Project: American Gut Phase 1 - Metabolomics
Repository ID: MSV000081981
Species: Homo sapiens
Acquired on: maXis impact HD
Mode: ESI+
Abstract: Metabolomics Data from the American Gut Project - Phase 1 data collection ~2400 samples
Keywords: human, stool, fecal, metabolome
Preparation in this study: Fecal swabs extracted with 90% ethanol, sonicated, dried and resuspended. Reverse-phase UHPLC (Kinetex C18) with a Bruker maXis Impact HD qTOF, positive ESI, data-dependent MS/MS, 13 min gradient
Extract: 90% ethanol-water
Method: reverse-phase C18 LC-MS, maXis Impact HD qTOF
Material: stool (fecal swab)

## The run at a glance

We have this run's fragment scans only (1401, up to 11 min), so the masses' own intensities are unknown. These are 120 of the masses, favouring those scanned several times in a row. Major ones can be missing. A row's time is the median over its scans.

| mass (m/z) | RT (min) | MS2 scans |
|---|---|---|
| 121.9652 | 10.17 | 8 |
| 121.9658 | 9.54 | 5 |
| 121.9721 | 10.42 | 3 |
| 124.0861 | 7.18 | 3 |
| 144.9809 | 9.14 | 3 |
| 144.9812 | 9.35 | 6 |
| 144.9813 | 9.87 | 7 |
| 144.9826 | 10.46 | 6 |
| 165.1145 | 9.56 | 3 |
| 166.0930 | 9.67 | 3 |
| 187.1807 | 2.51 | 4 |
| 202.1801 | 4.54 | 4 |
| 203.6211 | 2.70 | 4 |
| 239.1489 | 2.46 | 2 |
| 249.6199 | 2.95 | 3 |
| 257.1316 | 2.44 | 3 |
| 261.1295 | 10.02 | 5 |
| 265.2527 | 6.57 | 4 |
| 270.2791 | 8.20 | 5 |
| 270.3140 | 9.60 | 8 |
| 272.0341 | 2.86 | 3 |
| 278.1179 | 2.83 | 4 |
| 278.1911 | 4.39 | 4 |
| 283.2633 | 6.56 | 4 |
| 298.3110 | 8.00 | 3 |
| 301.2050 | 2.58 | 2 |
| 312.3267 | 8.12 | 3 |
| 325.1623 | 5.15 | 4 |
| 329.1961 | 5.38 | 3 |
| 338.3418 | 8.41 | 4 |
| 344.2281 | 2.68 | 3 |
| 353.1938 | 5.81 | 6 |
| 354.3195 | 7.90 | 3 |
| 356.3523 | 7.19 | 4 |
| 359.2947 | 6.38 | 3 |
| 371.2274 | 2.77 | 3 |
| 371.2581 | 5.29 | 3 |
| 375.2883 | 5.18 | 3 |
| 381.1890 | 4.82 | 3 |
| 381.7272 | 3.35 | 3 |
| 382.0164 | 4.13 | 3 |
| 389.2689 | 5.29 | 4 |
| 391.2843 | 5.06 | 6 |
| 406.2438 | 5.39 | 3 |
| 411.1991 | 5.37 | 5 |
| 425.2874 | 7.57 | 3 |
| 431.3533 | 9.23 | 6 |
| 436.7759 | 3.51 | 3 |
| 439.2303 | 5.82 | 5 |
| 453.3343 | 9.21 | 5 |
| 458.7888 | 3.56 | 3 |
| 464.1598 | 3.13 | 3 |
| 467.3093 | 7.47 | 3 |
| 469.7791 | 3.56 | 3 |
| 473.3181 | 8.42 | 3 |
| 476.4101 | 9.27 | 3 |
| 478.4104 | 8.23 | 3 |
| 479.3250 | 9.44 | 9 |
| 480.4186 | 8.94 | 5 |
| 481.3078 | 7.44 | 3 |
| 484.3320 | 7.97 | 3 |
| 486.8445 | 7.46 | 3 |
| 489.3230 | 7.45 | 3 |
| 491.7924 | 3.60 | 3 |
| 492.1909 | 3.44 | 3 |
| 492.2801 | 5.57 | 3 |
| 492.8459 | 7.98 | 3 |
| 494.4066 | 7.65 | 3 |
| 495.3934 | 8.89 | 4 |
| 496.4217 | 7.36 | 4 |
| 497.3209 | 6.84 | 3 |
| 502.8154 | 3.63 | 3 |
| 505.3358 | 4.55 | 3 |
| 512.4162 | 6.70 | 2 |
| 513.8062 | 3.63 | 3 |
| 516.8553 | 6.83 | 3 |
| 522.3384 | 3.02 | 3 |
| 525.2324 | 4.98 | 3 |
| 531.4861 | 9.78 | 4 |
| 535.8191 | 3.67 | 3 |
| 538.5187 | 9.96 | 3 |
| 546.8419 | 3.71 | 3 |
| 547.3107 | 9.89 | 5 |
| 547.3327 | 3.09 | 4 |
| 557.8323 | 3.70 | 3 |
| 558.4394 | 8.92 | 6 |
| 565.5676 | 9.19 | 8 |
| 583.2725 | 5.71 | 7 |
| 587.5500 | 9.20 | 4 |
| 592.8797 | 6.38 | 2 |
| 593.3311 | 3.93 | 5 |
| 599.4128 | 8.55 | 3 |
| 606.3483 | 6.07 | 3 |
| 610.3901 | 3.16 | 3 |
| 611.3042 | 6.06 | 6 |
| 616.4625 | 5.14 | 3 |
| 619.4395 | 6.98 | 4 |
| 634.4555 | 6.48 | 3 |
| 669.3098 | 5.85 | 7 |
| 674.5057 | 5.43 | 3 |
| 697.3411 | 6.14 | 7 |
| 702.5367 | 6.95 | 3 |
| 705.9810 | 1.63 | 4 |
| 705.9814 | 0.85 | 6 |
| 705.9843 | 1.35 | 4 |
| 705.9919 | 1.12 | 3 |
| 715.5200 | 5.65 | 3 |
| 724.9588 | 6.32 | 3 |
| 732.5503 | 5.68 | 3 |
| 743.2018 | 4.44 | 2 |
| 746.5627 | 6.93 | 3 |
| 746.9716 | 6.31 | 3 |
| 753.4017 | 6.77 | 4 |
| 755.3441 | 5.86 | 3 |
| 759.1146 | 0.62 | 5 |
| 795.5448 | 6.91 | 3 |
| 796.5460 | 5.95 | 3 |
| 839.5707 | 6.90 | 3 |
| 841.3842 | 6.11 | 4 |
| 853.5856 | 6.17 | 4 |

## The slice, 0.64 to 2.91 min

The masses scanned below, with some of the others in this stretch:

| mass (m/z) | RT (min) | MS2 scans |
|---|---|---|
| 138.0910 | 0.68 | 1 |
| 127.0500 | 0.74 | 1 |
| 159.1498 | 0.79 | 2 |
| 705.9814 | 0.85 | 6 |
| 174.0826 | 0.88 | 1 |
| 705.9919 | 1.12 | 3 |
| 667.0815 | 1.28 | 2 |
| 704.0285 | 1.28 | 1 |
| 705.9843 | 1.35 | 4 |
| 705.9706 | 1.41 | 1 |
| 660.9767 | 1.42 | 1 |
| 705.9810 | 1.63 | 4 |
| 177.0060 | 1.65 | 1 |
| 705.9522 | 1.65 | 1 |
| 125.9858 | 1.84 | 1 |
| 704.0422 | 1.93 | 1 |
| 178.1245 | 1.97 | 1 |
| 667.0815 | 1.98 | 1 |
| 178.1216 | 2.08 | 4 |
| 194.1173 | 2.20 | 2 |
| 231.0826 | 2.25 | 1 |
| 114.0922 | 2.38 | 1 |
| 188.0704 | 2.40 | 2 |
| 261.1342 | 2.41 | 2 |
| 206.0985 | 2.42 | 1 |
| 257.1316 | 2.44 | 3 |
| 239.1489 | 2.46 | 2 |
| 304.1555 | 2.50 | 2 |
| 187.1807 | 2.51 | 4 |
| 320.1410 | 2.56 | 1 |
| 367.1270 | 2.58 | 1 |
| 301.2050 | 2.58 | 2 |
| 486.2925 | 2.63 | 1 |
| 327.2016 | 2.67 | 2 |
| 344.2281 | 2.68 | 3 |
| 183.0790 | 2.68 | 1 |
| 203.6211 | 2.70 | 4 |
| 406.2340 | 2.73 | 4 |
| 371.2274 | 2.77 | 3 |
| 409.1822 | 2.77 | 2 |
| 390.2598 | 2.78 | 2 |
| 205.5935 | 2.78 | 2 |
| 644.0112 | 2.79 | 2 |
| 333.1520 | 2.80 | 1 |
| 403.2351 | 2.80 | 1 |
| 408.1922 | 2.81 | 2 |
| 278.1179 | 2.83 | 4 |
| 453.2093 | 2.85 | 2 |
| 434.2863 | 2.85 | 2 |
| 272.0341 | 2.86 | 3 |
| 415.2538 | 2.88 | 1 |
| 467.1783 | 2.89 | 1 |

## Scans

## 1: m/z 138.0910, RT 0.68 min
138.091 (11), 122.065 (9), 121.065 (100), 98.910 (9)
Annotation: Composition C8H12NO+; not identified further.
Peak formulas, by exact mass:
121.065 C8H9O+ (NH3 lost)
138.091 C8H12NO+ precursor

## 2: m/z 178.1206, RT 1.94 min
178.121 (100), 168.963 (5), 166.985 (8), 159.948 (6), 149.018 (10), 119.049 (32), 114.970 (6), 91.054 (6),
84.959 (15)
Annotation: Best ion formula, uncertain: C9H17NNaO+. This ion alone may not settle the call.

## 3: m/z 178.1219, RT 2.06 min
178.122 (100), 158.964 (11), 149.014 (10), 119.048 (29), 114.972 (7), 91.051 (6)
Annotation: Best ion formula, uncertain: C11H16NO+.

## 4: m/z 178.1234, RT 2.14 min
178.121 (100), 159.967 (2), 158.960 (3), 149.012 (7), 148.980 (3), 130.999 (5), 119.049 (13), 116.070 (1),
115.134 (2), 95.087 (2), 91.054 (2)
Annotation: Composition C11H16NO+; not identified further.

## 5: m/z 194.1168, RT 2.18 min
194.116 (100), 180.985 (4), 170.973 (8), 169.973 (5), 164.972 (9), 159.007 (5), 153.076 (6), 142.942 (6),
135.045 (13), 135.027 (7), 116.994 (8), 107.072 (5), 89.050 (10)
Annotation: Best ion formula, uncertain: C11H16NO2+. A better scan would help confirm this.

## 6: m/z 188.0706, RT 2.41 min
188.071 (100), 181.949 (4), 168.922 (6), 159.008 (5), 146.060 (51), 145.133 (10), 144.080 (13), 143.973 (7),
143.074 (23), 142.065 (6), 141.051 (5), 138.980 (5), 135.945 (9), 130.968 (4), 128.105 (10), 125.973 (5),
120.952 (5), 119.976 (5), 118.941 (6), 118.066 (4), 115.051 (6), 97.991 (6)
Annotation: Composition C11H10NO2+; not identified further.

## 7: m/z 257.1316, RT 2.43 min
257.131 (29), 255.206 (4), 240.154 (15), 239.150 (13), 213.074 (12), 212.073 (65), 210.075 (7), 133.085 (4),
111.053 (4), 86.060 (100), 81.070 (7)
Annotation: Precursor loses C2H7N to 212.073. By mass alone: 86.060 C4H8NO+, 81.070 C6H9+. Candidate ion formulas, none certain: C12H21N2O2S+, score 0.28.

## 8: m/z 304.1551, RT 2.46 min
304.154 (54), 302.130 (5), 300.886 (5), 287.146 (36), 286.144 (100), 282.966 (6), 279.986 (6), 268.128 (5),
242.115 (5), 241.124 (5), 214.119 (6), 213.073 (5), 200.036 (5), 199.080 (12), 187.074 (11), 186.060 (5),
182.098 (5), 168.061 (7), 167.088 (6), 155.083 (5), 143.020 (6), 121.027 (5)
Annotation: Likely formula C17H21NO4 ([M+H]+, ion C17H22NO4+).
Peak formulas, by exact mass:
121.027 C7H5O2+ (C10H17NO2 lost)
187.074 C12H11O2+ (C5H11NO2 lost)
286.144 C17H20NO3+ (H2O lost)
304.154 C17H22NO4+ precursor
Ranked candidates for C17H21NO4 [M+H]+:
0.46 Hydromorphinol, CN1CCC23c4c5ccc(O)c4OC2C(O)CCC3(O)C1C5
0.07 nor-6-Oxycodol, COc1ccc2c3c1OC1C(O)CCC4(O)C(C2)NCCC314
0.47 none of these

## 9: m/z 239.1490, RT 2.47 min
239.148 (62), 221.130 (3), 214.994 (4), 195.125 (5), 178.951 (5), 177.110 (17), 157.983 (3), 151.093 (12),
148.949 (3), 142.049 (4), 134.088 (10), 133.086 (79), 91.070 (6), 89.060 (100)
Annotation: Likely pentaethylene glycol, OCCOCCOCCOCCOCCO (C10H22O6, [M+H]+). Class: Organooxygen compounds. A better scan would help confirm this.
Peak formulas, by exact mass:
89.060 C4H9O2+ (C6H14O4 lost)
239.148 C10H23O6+ precursor
Ranked candidates for C10H22O6 [M+H]+:
0.86 pentaethylene glycol, OCCOCCOCCOCCOCCO
0.14 none of these

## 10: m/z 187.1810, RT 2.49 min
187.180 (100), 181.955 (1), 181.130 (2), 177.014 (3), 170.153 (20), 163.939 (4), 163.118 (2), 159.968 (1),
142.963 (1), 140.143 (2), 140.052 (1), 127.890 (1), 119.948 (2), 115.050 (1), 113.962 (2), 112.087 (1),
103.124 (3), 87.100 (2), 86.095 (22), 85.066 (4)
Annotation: Likely formula C10H22N2O ([M+H]+, ion C10H23N2O+). Class: Carboximidic acids and derivatives. A better scan would help confirm this.
Peak formulas, by exact mass:
86.095 C5H12N+ (C5H11NO lost)
140.143 C9H18N+ (CH5NO lost)
170.153 C10H20NO+ (NH3 lost)
187.180 C10H23N2O+ precursor

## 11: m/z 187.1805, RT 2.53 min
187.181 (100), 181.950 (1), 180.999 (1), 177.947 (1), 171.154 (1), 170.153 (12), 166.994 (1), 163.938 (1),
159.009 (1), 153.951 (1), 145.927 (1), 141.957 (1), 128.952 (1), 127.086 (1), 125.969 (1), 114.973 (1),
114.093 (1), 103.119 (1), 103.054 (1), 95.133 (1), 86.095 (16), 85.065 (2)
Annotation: Likely formula C10H22N2O ([M+H]+, ion C10H23N2O+). A better scan would help confirm this.
Peak formulas, by exact mass:
85.065 C5H9O+ (C5H14N2 lost)
86.095 C5H12N+ (C5H11NO lost)
170.153 C10H20NO+ (NH3 lost)
187.181 C10H23N2O+ precursor

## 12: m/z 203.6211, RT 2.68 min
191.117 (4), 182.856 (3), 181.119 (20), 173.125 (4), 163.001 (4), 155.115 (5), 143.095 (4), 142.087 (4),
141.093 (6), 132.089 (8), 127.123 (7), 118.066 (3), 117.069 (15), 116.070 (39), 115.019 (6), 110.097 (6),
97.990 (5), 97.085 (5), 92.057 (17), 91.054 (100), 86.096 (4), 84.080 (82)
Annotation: Unassigned.

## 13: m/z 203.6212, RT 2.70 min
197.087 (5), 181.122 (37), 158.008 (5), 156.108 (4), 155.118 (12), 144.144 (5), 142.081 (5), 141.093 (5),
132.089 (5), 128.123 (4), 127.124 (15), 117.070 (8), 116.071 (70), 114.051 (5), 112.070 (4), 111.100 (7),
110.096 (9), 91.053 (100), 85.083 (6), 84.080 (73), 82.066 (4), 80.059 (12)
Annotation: Unknown.

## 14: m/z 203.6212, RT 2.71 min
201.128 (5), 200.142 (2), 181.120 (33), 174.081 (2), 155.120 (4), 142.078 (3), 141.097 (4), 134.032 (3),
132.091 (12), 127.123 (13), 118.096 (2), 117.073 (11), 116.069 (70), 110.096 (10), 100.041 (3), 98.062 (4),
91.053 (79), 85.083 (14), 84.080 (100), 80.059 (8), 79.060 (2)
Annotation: Not annotated.

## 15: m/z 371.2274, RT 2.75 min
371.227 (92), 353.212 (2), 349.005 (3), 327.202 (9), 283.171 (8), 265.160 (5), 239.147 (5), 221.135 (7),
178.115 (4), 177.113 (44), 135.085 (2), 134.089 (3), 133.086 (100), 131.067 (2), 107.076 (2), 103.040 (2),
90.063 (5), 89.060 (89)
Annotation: Composition C16H35O9+; not identified further. A better scan would help confirm this.
Peak formulas, by exact mass:
89.060 C4H9O2+
239.147 C10H23O6+ (C6H12O3 lost)
327.202 C14H31O8+ (C2H4O lost)
371.227 C16H35O9+ precursor

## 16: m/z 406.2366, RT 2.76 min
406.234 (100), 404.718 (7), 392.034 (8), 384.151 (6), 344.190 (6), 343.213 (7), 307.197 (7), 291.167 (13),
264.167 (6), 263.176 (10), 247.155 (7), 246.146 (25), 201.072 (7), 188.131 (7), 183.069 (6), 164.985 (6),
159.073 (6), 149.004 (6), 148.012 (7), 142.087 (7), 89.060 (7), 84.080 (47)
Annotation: By mass alone: 89.060 C4H9O2+, 84.080 C5H10N+. Possible markers: 84.080 (lysine or pipecolate immonium).

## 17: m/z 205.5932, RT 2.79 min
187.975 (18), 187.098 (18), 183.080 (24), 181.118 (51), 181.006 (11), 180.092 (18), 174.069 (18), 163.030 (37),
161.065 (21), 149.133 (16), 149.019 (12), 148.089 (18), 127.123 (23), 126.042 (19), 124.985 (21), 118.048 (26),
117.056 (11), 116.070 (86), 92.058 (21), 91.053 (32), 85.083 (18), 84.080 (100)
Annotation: Not annotated.

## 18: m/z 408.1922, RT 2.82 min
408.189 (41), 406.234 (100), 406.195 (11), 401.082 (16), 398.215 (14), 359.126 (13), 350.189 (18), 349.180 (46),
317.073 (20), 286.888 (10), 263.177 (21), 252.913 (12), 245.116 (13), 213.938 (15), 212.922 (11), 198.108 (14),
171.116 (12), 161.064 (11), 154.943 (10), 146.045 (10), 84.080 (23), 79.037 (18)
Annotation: By mass alone: 171.116 C13H15+, 84.080 C5H10N+. Possible markers: 84.080 (lysine or pipecolate immonium).

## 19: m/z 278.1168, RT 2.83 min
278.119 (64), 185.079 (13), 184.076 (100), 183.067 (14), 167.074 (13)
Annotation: Candidate ion formulas, none certain: C10H20N3O4S+, score 0.12. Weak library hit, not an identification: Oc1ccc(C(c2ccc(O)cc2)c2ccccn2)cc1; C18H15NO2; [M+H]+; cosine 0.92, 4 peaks.

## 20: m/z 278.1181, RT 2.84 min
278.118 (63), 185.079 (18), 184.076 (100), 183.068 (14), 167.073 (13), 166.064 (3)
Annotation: Level 4: C18H15NO2 | [M+H]+.
Peak formulas, by exact mass:
167.073 C12H9N+•
183.068 C12H9NO+•
184.076 C12H10NO+ (C6H6O lost)
278.118 C18H16NO2+ precursor

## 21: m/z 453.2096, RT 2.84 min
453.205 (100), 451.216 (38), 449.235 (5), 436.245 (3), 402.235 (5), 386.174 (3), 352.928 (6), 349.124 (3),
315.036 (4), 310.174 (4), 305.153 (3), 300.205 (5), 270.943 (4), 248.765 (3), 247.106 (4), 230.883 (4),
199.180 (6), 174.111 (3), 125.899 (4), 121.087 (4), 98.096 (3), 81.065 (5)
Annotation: Best ion formula, uncertain: C24H31F2O6+. A better scan would help confirm this.

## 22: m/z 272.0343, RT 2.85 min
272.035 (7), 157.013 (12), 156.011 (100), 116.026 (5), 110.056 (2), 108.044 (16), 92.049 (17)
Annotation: By mass alone: 92.049 C6H6N+. Candidate ion formulas, none certain: C9H10N3O5S+, score 0.20; C7H15NO6PS+, score 0.10.

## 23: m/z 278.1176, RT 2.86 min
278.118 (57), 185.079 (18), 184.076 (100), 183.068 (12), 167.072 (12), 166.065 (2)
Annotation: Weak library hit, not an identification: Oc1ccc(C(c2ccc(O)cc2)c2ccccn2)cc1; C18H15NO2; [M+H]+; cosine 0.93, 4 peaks.

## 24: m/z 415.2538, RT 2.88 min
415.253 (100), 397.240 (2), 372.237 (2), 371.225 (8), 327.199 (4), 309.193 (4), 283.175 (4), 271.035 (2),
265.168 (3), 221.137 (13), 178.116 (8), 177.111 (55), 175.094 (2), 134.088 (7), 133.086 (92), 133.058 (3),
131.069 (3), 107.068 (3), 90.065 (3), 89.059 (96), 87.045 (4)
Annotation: Neutral formula C18H38O10 ([M+H]+); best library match Nonaethylene glycol, SMILES OCCOCCOCCOCCOCCOCCOCCOCCOCCO.
Peak formulas, by exact mass:
89.059 C4H9O2+
221.137 C10H21O5+ (C8H18O5 lost)
283.175 C12H27O7+ (C6H12O3 lost)
327.199 C14H31O8+ (C4H8O2 lost)
371.225 C16H35O9+ (C2H4O lost)
415.253 C18H39O10+ precursor

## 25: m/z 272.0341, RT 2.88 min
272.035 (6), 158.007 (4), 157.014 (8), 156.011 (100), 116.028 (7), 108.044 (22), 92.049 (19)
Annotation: By mass alone: 92.049 C6H6N+. Candidate ion formulas, none certain: C9H10N3O5S+, score 0.47.

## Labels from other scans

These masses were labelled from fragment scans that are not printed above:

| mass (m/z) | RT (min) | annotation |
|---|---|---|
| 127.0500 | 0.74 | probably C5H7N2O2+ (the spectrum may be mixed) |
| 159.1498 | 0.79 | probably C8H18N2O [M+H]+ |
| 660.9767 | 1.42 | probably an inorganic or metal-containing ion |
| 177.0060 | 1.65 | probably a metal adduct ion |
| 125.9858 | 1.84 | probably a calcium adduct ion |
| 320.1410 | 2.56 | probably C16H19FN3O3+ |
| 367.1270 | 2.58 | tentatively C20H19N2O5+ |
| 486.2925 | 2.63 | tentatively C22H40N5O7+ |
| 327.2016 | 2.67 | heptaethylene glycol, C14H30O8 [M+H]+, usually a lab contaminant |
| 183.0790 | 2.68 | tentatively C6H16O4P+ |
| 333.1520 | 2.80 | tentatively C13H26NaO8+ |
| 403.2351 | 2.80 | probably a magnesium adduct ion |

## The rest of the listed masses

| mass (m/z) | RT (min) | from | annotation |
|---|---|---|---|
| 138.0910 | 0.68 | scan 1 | C8H12NO+ |
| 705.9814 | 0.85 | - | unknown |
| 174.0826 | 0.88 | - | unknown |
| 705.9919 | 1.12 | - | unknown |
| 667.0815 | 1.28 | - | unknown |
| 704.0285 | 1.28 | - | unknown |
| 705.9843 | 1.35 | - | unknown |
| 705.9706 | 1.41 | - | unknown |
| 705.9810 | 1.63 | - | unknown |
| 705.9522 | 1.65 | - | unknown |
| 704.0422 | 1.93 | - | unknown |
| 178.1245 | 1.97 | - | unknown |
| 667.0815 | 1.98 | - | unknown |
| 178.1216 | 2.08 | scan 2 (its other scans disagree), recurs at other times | tentatively C9H17NNaO+ (perhaps background, or a peak's tail) |
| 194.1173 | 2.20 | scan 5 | tentatively C11H16NO2+ |
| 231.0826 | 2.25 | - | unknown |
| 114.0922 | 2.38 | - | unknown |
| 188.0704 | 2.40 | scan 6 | probably C11H10NO2+ |
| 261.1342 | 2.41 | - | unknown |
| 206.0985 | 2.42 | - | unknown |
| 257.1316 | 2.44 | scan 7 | unknown |
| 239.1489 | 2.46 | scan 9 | likely pentaethylene glycol, C10H22O6 [M+H]+, usually a lab contaminant |
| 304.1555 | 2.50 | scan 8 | probably C17H21NO4 [M+H]+ |
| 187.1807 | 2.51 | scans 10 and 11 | probably C10H22N2O [M+H]+ |
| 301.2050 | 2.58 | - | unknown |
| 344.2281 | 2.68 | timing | probably [M+NH4]+ of the molecule that gives 327.2016 (heptaethylene glycol), usually a lab contaminant |
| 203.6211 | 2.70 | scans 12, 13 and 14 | unknown |
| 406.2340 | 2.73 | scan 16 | unknown |
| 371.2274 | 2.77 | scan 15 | probably C16H35O9+ |
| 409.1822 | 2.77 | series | probably an ethoxylated polymer, in a series with steps of C2H4O |
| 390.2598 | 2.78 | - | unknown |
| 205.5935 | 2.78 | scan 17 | unknown |
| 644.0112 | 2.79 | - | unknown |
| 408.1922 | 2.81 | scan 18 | unknown |
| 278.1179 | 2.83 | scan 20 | probably C18H15NO2 [M+H]+ |
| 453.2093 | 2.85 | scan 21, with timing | tentatively C24H31F2O6+, though it may just be [M+K]+ of the molecule that gives 415.2538 (putatively Nonaethylene glycol), usually a lab contaminant |
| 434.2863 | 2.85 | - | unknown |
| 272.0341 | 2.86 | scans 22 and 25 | unknown |
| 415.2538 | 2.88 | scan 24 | putatively Nonaethylene glycol, C18H38O10 [M+H]+, usually a lab contaminant |
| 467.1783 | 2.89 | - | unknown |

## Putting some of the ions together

- At 2.67 min, 2 masses probably come from one molecule, heptaethylene glycol (C14H30O8), usually a lab contaminant: 327.2016 [M+H]+ and 344.2281 [M+NH4]+.